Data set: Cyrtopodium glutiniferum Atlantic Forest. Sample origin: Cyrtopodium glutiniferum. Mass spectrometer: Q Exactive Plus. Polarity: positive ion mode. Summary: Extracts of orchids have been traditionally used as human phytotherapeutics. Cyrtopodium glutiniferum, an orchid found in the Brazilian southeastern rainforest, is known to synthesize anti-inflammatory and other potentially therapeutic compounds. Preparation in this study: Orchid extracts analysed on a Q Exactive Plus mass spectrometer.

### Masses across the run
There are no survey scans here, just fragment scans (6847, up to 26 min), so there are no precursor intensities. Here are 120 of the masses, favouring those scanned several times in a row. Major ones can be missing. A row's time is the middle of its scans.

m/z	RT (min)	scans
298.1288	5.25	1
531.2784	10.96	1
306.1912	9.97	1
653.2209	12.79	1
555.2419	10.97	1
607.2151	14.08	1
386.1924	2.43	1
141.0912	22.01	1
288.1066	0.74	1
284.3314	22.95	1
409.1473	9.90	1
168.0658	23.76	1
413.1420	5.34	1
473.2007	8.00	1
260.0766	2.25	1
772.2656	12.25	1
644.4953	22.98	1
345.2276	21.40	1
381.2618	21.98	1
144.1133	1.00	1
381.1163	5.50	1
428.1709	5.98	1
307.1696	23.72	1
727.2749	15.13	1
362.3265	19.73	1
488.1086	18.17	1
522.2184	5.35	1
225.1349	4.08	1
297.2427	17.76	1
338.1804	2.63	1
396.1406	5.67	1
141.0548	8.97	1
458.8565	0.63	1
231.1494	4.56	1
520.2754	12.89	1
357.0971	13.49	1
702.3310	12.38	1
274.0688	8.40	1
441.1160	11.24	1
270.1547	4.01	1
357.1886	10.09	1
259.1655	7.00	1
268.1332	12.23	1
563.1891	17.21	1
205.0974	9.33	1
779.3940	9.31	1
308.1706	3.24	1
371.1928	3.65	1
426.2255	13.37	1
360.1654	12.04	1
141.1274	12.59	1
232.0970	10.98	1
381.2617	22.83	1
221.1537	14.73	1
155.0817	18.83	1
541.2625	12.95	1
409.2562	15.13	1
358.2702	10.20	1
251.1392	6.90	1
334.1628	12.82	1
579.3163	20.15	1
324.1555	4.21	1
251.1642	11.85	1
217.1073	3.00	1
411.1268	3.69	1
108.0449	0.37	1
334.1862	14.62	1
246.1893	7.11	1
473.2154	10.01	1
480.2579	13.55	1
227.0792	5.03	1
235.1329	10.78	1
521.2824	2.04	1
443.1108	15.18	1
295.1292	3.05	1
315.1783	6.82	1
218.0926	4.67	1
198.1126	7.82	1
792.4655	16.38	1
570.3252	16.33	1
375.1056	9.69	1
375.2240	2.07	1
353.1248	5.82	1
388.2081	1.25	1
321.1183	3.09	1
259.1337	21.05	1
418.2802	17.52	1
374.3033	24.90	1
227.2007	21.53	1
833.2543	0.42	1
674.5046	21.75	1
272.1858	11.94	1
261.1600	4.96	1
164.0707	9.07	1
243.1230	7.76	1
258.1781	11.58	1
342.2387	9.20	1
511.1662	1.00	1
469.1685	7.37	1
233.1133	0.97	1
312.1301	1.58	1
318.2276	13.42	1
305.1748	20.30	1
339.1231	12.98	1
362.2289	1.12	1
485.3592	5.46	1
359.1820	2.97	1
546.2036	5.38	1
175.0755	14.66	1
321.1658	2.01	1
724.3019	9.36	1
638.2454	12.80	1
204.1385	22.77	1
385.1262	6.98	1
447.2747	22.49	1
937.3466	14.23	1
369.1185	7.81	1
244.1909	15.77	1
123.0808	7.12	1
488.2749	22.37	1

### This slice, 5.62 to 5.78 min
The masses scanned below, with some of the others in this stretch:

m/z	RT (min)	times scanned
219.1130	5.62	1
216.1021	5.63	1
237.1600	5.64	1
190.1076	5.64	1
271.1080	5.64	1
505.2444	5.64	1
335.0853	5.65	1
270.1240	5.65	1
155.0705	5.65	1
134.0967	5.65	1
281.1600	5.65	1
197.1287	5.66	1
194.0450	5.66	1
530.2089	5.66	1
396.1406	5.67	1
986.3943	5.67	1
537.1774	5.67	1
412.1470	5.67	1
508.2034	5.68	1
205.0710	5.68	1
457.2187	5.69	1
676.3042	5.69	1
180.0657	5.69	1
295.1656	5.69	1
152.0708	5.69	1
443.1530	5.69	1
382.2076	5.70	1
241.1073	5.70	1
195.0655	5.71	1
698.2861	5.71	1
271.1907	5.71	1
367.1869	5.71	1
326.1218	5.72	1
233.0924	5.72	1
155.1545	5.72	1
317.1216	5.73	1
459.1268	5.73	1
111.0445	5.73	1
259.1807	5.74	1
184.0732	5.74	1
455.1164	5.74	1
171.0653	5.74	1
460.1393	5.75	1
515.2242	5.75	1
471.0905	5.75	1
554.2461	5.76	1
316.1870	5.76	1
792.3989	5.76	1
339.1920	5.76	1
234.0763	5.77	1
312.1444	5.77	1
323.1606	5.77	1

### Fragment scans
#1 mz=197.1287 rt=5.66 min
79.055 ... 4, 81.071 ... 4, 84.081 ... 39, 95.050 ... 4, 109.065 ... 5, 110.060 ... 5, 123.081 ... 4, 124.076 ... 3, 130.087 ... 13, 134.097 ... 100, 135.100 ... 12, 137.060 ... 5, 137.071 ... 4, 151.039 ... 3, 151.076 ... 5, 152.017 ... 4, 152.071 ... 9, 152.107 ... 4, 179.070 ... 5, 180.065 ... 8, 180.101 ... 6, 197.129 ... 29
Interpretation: Ion formula C10H17N2O2+; adduct and structure open. Confidence 0.94. Class: Carboxylic acids and derivatives.
Fragment ions: 84.081 = C5H10N+ | 109.065 = C7H9O+ | 110.060 = C6H8NO+ | 123.081 = C8H11O+ | 130.087 = C6H12NO2+ | 134.097 = C9H12N+ | 137.060 = C8H9O2+ | 151.076 = C9H11O2+ | 152.071 = C8H10NO2+ | 197.129 = C10H17N2O2+ precursor

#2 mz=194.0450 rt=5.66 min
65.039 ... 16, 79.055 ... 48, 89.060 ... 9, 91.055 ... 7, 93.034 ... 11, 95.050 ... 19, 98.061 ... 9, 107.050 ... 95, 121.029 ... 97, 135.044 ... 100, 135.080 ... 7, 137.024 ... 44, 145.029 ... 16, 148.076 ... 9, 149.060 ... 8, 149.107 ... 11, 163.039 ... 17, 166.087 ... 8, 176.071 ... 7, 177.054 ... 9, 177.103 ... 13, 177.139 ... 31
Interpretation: Ion formula C9H8NO4+; adduct and structure open. Confidence 0.95.
Fragment ions: 65.039 = C5H5+ | 79.055 = C6H7+ | 91.055 = C7H7+ | 93.034 = C6H5O+ | 95.050 = C6H7O+ | 107.050 = C7H7O+ | 121.029 = C7H5O2+ | 135.044 = C8H7O2+ | 137.024 = C7H5O3+

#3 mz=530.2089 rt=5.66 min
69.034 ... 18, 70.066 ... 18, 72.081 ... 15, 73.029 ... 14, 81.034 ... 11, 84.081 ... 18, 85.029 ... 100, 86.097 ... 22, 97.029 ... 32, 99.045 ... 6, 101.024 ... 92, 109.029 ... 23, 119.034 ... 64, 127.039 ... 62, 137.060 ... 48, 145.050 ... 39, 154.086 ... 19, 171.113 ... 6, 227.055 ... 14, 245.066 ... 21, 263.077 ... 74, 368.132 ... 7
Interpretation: Ion formula C20H36NO15+; adduct and structure open. Confidence 0.96.
Fragment ions: 69.034 = C4H5O+ | 73.029 = C3H5O2+ | 81.034 = C5H5O+ | 85.029 = C4H5O2+ | 97.029 = C5H5O2+ | 99.045 = C5H7O2+ | 101.024 = C4H5O3+ | 109.029 = C6H5O2+ | 119.034 = C4H7O4+ | 127.039 = C6H7O3+ | 137.060 = C8H9O2+ | 145.050 = C6H9O4+ | 154.086 = C8H12NO2+ | 227.055 = C10H11O6+ | 245.066 = C10H13O7+ | 263.077 = C10H15O8+

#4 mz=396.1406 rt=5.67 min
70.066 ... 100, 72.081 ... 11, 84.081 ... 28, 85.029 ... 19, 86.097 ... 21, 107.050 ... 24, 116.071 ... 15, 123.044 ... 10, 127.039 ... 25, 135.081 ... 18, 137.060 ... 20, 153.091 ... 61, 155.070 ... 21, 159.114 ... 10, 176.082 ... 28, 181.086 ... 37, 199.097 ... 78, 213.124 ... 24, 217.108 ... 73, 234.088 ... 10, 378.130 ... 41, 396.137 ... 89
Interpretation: Neutral losses: C6H10O5 to 234.088. Fragments with one fitting formula: 159.114 C7H15N2O2+, 135.081 C9H11O+, 127.039 C6H7O3+, 123.044 C7H7O2+, 116.071 C5H10NO2+, 107.050 C7H7O+, 86.097 C5H12N+, 85.029 C4H5O2+, 84.081 C5H10N+, 72.081 C4H10N+. Often a marker: 86.097 (leucine or isoleucine immonium), 84.081 (lysine or pipecolate immonium); isomers are possible.

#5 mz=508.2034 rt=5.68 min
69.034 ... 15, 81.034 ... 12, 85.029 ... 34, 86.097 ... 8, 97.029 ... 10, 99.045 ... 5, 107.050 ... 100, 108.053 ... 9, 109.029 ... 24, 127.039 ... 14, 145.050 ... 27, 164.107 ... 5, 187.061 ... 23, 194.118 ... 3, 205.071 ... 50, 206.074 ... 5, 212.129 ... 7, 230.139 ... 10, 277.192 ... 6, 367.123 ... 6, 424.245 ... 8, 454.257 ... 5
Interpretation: C21H34NO13+; most likely C21H30O13 as [M+NH4]+. No structure assigned. Confidence 0.98.
Fragment ions: 69.034 = C4H5O+ | 81.034 = C5H5O+ | 85.029 = C4H5O2+ | 97.029 = C5H5O2+ | 99.045 = C5H7O2+ | 107.050 = C7H7O+ | 109.029 = C6H5O2+ | 127.039 = C6H7O3+ | 145.050 = C6H9O4+ | 164.107 = C10H14NO+ | 187.061 = C8H11O5+ | 205.071 = C8H13O6+ | 212.129 = C11H18NO3+ | 230.139 = C11H20NO4+

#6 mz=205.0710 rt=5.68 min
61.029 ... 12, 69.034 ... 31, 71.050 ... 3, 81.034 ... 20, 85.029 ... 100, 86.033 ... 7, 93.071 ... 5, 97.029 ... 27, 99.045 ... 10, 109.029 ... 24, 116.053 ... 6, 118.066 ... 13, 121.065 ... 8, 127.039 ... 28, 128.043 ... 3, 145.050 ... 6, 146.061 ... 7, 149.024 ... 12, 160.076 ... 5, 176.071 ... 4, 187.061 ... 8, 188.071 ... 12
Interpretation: Ion formula C8H13O6+; adduct and structure open. Confidence 0.99.
Fragment ions: 61.029 = C2H5O2+ | 69.034 = C4H5O+ | 81.034 = C5H5O+ | 85.029 = C4H5O2+ | 93.071 = C7H9+ | 97.029 = C5H5O2+ | 99.045 = C5H7O2+ | 109.029 = C6H5O2+ | 127.039 = C6H7O3+ | 145.050 = C6H9O4+ | 187.061 = C8H11O5+

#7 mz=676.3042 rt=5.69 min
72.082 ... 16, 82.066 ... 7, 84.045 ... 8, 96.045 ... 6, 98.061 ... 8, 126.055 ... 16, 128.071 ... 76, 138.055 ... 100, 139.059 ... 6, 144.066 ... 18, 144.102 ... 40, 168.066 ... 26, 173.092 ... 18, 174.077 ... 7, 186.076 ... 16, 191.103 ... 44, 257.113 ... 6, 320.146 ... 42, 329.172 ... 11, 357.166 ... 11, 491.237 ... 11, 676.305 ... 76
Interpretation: C28H46N5O14+; most likely C28H45N5O14 as [M+H]+. No structure assigned. Confidence 0.71.
Fragment ions: 72.082 = C4H10N+ | 82.066 = C5H8N+ | 84.045 = C4H6NO+ | 96.045 = C5H6NO+ | 98.061 = C5H8NO+ | 126.055 = C6H8NO2+ | 128.071 = C6H10NO2+ | 138.055 = C7H8NO2+ | 144.066 = C6H10NO3+ | 144.102 = C7H14NO2+ | 168.066 = C8H10NO3+ | 173.092 = C7H13N2O3+ | 174.077 = C7H12NO4+ | 186.076 = C8H12NO4+ | 191.103 = C7H15N2O4+ | 320.146 = C12H22N3O7+ | 329.172 = C15H25N2O6+ | 676.305 = C28H46N5O14+ precursor
Candidates for C28H45N5O14 [M+H]+, with the chance of each: CC(=O)NC1C2OCC(O2)C(O)C1OC(C)C(=O)NC(C(=O)NC(CCC(=O)NC(CCCC(N)C(=O)O)C(=O)O)C(=O)O)C(C)C (in silico): 0.12 | not listed: 0.88

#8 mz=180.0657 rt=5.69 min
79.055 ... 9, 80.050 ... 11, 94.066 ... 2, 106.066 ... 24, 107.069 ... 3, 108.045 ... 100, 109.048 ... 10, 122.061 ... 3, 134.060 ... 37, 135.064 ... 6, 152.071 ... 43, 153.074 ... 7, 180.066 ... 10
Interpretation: Ion formula C9H10NO3+; adduct and structure open. Confidence 1.00.
Fragment ions: 79.055 = C6H7+ | 80.050 = C5H6N+ | 106.066 = C7H8N+ | 108.045 = C6H6NO+ | 134.060 = C8H8NO+ | 152.071 = C8H10NO2+ | 180.066 = C9H10NO3+ precursor
Candidates, with the chance of each: 2-[2-formyl-5-(hydroxymethyl)pyrrol-1-yl]propanoic acid, CC(C(=O)O)n1c(C=O)ccc1CO as [M+H-H2O]+ (in silico): 0.17 | CC1C(=O)OCc2ccc(C=O)n21 as [M+H]+: 0.04 | not listed: 0.79

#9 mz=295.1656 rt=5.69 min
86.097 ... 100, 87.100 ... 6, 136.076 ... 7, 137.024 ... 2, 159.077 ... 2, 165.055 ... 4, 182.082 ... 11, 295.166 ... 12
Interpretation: Ion formula C15H23N2O4+; adduct and structure open. Confidence 1.00. Class: Carboxylic acids and derivatives.
Fragment ions: 86.097 = C5H12N+ | 136.076 = C8H10NO+ | 165.055 = C9H9O3+ | 182.082 = C9H12NO3+ | 295.166 = C15H23N2O4+ precursor

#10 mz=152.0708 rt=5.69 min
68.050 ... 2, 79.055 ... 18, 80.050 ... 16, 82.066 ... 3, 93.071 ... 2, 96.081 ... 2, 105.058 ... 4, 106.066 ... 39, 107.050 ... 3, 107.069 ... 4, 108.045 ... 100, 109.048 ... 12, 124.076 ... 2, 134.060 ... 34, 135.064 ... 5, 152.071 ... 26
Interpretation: Ion formula C8H10NO2+; adduct and structure open. Possibly formed in the source. Confidence 1.00.
Fragment ions: 79.055 = C6H7+ | 80.050 = C5H6N+ | 106.066 = C7H8N+ | 108.045 = C6H6NO+ | 134.060 = C8H8NO+ | 152.071 = C8H10NO2+ precursor

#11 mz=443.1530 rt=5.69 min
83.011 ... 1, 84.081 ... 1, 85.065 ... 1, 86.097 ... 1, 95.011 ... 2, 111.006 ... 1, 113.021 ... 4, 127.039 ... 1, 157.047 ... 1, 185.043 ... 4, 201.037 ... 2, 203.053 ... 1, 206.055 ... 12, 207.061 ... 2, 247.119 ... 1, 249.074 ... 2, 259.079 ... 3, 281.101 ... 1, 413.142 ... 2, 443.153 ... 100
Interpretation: Fragments with one fitting formula: 127.039 C6H7O3+, 84.081 C5H10N+.

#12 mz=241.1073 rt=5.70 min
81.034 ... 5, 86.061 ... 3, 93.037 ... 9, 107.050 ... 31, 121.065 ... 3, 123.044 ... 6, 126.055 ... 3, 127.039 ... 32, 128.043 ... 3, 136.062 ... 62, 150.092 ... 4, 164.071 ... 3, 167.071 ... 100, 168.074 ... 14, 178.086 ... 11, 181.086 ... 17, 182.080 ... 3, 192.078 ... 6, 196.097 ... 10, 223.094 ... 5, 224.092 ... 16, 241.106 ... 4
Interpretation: C12H17O5+; most likely C12H16O5 as [M+H]+. No structure assigned. This scan alone may not settle the call. Confidence 0.91.
Fragment ions: 81.034 = C5H5O+ | 107.050 = C7H7O+ | 123.044 = C7H7O2+ | 127.039 = C6H7O3+ | 167.071 = C9H11O3+ | 181.086 = C10H13O3+ | 241.106 = C12H17O5+ precursor

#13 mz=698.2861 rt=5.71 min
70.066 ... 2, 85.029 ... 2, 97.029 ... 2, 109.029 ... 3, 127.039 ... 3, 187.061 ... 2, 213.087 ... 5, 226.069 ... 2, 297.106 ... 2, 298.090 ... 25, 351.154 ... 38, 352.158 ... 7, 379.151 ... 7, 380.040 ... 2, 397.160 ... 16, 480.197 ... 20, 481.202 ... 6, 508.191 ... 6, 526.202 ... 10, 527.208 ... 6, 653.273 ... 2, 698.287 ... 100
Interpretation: Elutes with scan 7, and together they fit one molecule, C28H45N5O14, as [M+H]+ there and [M+Na]+ here. The ion is then C28H45N5NaO14+.
Fragment ions: 70.066 = C4H8N+ | 85.029 = C4H5O2+ | 97.029 = C5H5O2+ | 109.029 = C6H5O2+ | 127.039 = C6H7O3+ | 213.087 = C7H11N5O3+• | 226.069 = C8H13NNaO5+ | 297.106 = C8H17N4O8+ | 298.090 = C8H16N3O9+ | 379.151 = C18H23N2O7+ | 397.160 = C16H26N2NaO8+ | 508.191 = C18H30N5O12+ | 527.208 = C18H36N2NaO14+ | 698.287 = C28H45N5NaO14+ precursor

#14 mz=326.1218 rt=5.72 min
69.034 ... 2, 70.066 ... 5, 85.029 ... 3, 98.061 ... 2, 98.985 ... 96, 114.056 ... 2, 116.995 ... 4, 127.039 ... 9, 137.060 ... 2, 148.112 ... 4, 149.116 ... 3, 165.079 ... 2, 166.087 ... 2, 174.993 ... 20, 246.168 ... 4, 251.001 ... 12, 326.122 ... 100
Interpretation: Ranked ion formulas (unconfirmed): C13H21NNaO7+ 0.08. Fragments with one fitting formula: 127.039 C6H7O3+.

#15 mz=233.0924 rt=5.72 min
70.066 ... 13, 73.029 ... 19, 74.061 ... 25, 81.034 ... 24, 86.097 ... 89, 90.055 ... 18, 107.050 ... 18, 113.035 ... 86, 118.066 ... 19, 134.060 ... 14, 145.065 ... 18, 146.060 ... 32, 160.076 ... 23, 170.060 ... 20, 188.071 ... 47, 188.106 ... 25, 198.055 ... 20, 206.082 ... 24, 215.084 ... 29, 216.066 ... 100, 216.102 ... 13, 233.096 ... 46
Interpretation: C12H13N2O3+; most likely C12H12N2O3 as [M+H]+. No structure assigned. Confidence 0.77.
Fragment ions: 70.066 = C4H8N+ | 73.029 = C3H5O2+ | 74.061 = C3H8NO+ | 81.034 = C5H5O+ | 90.055 = C3H8NO2+ | 107.050 = C7H7O+ | 113.035 = C4H5N2O2+ | 118.066 = C8H8N+ | 134.060 = C8H8NO+ | 145.065 = C10H9O+ | 146.060 = C9H8NO+ | 160.076 = C10H10NO+ | 170.060 = C11H8NO+ | 188.071 = C11H10NO2+ | 198.055 = C12H8NO2+ | 206.082 = C11H12NO3+ | 216.066 = C12H10NO3+ | 233.096 = C12H13N2O3+ precursor

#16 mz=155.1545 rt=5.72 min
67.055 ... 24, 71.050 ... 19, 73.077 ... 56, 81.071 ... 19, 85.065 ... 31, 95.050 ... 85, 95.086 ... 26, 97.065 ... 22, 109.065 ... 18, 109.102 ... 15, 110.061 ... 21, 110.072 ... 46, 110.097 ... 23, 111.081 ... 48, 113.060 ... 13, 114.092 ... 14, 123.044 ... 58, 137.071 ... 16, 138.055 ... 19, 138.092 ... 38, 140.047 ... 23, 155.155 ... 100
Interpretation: Tentative composition C9H19N2+. The call may need more than this one scan. Some main peaks are unassigned, so the spectrum may be mixed.

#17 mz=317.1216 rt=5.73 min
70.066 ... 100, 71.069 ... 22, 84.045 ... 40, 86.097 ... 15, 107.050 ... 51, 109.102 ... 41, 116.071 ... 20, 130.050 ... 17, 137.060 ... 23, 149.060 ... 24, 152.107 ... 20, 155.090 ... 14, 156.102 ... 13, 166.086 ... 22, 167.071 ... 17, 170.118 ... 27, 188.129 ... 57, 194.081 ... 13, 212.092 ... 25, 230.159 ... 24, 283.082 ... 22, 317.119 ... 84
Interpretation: Fragments with one fitting formula: 170.118 C9H16NO2+, 152.107 C9H14NO+, 116.071 C5H10NO2+, 109.102 C8H13+, 107.050 C7H7O+, 86.097 C5H12N+, 84.045 C4H6NO+, 70.066 C4H8N+. Often a marker: 84.045 (glutamate or glutamine fragment), 70.066 (proline immonium); isomers are possible.

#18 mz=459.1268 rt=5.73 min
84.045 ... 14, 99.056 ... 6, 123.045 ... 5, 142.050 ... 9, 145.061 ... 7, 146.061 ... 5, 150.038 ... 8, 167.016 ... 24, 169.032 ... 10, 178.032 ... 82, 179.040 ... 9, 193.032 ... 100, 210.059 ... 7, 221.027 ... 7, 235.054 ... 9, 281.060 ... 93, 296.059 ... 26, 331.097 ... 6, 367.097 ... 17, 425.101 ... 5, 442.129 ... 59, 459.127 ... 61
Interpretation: Tentative composition C18H28KO11+. Another ion of the same compound would help confirm this.

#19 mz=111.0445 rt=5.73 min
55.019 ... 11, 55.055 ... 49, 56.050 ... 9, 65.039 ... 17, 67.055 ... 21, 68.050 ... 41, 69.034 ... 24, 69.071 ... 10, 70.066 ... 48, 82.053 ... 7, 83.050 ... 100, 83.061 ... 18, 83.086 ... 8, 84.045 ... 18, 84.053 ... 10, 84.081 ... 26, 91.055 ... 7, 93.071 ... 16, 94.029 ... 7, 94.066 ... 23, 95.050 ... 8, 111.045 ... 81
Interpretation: Neutral losses: CO to 83.050, C2H2O to 69.034, CO2 to 67.055, CH2O2 to 65.039. Fragments with one fitting formula: 95.050 C6H7O+, 83.050 C5H7O+, 69.034 C4H5O+.

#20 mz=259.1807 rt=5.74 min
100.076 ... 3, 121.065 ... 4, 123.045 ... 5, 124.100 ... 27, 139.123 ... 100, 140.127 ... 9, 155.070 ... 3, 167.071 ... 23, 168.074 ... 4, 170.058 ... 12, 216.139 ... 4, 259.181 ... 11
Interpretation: Ranked ion formulas (unconfirmed): C16H23N2O+ 0.49. Fragments with one fitting formula: 139.123 C8H15N2+.

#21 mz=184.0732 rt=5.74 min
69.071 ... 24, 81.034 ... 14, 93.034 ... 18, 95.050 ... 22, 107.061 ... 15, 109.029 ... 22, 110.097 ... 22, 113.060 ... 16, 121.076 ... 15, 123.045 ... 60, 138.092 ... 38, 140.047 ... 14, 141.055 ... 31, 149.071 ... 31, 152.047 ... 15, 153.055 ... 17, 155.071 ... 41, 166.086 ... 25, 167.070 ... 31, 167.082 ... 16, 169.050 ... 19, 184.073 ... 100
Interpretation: Neutral losses: CH4O to 152.047. Fragments with one fitting formula: 155.071 C8H11O3+, 153.055 C8H9O3+, 141.055 C7H9O3+, 123.045 C7H7O2+, 121.076 C7H9N2+, 113.060 C6H9O2+, 109.029 C6H5O2+, 107.061 C6H7N2+, 95.050 C6H7O+, 93.034 C6H5O+, 81.034 C5H5O+.

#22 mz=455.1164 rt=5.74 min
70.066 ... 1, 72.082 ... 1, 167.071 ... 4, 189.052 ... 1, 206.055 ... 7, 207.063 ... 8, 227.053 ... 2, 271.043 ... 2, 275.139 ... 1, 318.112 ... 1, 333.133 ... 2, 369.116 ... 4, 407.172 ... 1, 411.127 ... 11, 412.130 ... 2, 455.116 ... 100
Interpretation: C18H24NaO12+; most likely C18H24O12 as [M+Na]+. No structure assigned. Confidence 0.98.
Fragment ions: 167.071 = C9H11O3+ | 189.052 = C9H10NaO3+ | 206.055 = C9H11NaO4+• | 207.063 = C9H12NaO4+ | 227.053 = C8H12NaO6+ | 271.043 = C9H12NaO8+ | 333.133 = C16H22NaO6+ | 369.116 = C15H22NaO9+ | 455.116 = C18H24NaO12+ precursor
Candidates for C18H24O12 [M+Na]+, with the chance of each: COc1cc(CO)cc(OC)c1OC1OC(COC(=O)CC(=O)O)C(O)C(O)C1O (in silico): 0.11 | not listed: 0.89

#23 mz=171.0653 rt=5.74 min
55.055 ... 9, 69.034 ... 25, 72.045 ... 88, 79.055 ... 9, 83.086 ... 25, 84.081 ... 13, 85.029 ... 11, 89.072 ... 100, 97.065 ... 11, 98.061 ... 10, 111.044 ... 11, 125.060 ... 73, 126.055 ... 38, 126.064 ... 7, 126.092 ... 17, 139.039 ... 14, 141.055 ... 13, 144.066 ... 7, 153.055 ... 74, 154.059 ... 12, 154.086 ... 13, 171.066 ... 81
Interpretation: Neutral losses: H2O to 153.055, CH2O to 141.055, CH4O to 139.039, CH2O2 to 125.060. Fragments with one fitting formula: 153.055 C8H9O3+, 141.055 C7H9O3+, 139.039 C7H7O3+, 126.055 C6H8NO2+, 125.060 C7H9O2+, 111.044 C6H7O2+, 98.061 C5H8NO+, 97.065 C6H9O+, 89.072 C3H9N2O+, 85.029 C4H5O2+, 83.086 C6H11+, 79.055 C6H7+.

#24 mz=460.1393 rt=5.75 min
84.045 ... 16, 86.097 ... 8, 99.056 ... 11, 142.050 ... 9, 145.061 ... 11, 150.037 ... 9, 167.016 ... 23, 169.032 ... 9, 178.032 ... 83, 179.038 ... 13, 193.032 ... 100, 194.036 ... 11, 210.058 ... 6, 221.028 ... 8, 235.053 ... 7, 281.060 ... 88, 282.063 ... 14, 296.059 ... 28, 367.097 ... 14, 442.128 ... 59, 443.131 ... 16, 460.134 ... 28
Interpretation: Ranked ion formulas (unconfirmed): C18H26N3O9S+ 0.25. Fragments with one fitting formula: 145.061 C5H9N2O3+, 142.050 C6H8NO3+, 99.056 C4H7N2O+, 86.097 C5H12N+, 84.045 C4H6NO+. Often a marker: 84.045 (glutamate or glutamine fragment); isomers are possible.

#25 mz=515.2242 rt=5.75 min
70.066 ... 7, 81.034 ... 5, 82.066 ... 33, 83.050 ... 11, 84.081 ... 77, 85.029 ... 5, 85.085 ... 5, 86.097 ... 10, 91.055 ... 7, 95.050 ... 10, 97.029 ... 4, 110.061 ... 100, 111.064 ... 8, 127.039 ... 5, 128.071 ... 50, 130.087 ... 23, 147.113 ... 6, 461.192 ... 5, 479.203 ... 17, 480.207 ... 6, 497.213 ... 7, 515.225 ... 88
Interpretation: Ranked ion formulas (unconfirmed): C23H35N2O11+ 0.85. If right, neutral C23H34N2O11, [M+H]+. Under C23H35N2O11+: fragments: 479.203 C23H31N2O9+, 147.113 C6H15N2O2+, 130.087 C6H12NO2+, 128.071 C6H10NO2+, 127.039 C6H7O3+, 110.061 C6H8NO+, 95.050 C6H7O+, 91.055 C7H7+, 86.097 C5H12N+, 85.029 C4H5O2+, 84.081 C5H10N+, 83.050 C5H7O+, 82.066 C5H8N+, 81.034 C5H5O+, 70.066 C4H8N+.

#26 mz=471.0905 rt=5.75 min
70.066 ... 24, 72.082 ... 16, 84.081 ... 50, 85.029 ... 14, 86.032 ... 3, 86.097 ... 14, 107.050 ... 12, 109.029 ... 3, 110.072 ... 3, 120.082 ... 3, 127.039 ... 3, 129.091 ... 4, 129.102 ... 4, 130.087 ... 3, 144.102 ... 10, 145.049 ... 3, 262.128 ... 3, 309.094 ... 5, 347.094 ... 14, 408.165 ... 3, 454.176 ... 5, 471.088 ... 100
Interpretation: Comes out with scan 22, and the two masses fit one molecule, C18H24O12, as [M+Na]+ there and [M+K]+ here. Without that clue: Fragments with one fitting formula: 130.087 C6H12NO2+, 129.091 C7H13O2+, 127.039 C6H7O3+, 110.072 C5H8N3+, 109.029 C6H5O2+, 107.050 C7H7O+, 86.097 C5H12N+, 85.029 C4H5O2+, 84.081 C5H10N+, 72.082 C4H10N+. Often a marker: 86.097 (leucine or isoleucine immonium), 84.081 (lysine or pipecolate immonium); isomers are possible.

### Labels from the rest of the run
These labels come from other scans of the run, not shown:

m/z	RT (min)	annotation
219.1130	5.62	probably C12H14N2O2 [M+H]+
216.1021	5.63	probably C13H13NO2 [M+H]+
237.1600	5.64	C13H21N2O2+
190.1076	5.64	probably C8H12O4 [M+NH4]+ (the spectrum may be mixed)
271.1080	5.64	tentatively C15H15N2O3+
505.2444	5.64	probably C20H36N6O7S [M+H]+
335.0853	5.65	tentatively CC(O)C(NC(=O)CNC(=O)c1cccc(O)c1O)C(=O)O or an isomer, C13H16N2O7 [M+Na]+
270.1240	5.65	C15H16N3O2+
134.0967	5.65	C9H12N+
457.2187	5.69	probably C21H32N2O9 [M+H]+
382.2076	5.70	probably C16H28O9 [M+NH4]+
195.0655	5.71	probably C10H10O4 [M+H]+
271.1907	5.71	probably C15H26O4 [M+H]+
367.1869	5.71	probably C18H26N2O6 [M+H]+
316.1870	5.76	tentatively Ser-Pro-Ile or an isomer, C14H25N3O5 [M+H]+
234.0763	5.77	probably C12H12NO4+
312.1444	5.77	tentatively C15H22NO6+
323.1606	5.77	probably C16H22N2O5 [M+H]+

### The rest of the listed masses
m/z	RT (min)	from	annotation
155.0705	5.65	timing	probably [M+H-H2O]+ of the molecule that gives 190.1076 (C8H12O4)
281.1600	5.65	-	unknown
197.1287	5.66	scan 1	C10H17N2O2+
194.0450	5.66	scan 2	C9H8NO4+
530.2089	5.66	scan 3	C20H36NO15+
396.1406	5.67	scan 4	unknown
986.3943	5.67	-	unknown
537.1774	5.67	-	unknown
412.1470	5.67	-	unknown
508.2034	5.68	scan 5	probably C21H30O13 [M+NH4]+
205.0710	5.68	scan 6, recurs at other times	C8H13O6+ (perhaps background, or a peak's tail)
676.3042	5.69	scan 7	probably C28H45N5O14 [M+H]+
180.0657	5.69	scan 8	C9H10NO3+
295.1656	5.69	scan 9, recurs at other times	C15H23N2O4+ (perhaps background, or a peak's tail)
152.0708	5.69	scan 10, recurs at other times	C8H10NO2+ (perhaps background, or a peak's tail)
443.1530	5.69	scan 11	unknown
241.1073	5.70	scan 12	probably C12H16O5 [M+H]+
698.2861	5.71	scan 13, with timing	probably [M+Na]+ of the molecule that gives 676.3042 (C28H45N5O14)
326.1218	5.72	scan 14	unknown
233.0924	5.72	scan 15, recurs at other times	probably C12H12N2O3 [M+H]+ (perhaps background, or a peak's tail)
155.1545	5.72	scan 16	tentatively C9H19N2+ (the spectrum may be mixed)
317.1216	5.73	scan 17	unknown
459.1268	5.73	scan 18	tentatively C18H28KO11+
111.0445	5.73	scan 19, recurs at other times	unknown (perhaps background, or a peak's tail)
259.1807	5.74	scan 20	unknown
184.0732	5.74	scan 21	unknown
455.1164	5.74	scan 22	probably C18H24O12 [M+Na]+
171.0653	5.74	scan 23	unknown
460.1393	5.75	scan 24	unknown
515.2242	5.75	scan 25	unknown
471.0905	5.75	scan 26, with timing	probably [M+K]+ of the molecule that gives 455.1164 (C18H24O12)
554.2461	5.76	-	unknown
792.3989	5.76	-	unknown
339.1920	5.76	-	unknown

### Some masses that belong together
- At 5.64 min, 2 masses probably come from one molecule, C8H12O4: 190.1076 [M+NH4]+ and 155.0705 [M+H-H2O]+.
- At 5.69 min, 2 masses probably come from one molecule, C28H45N5O14: 676.3042 [M+H]+ and 698.2861 [M+Na]+.
- At 5.74 min, 2 masses probably come from one molecule, C18H24O12: 455.1164 [M+Na]+ and 471.0905 [M+K]+.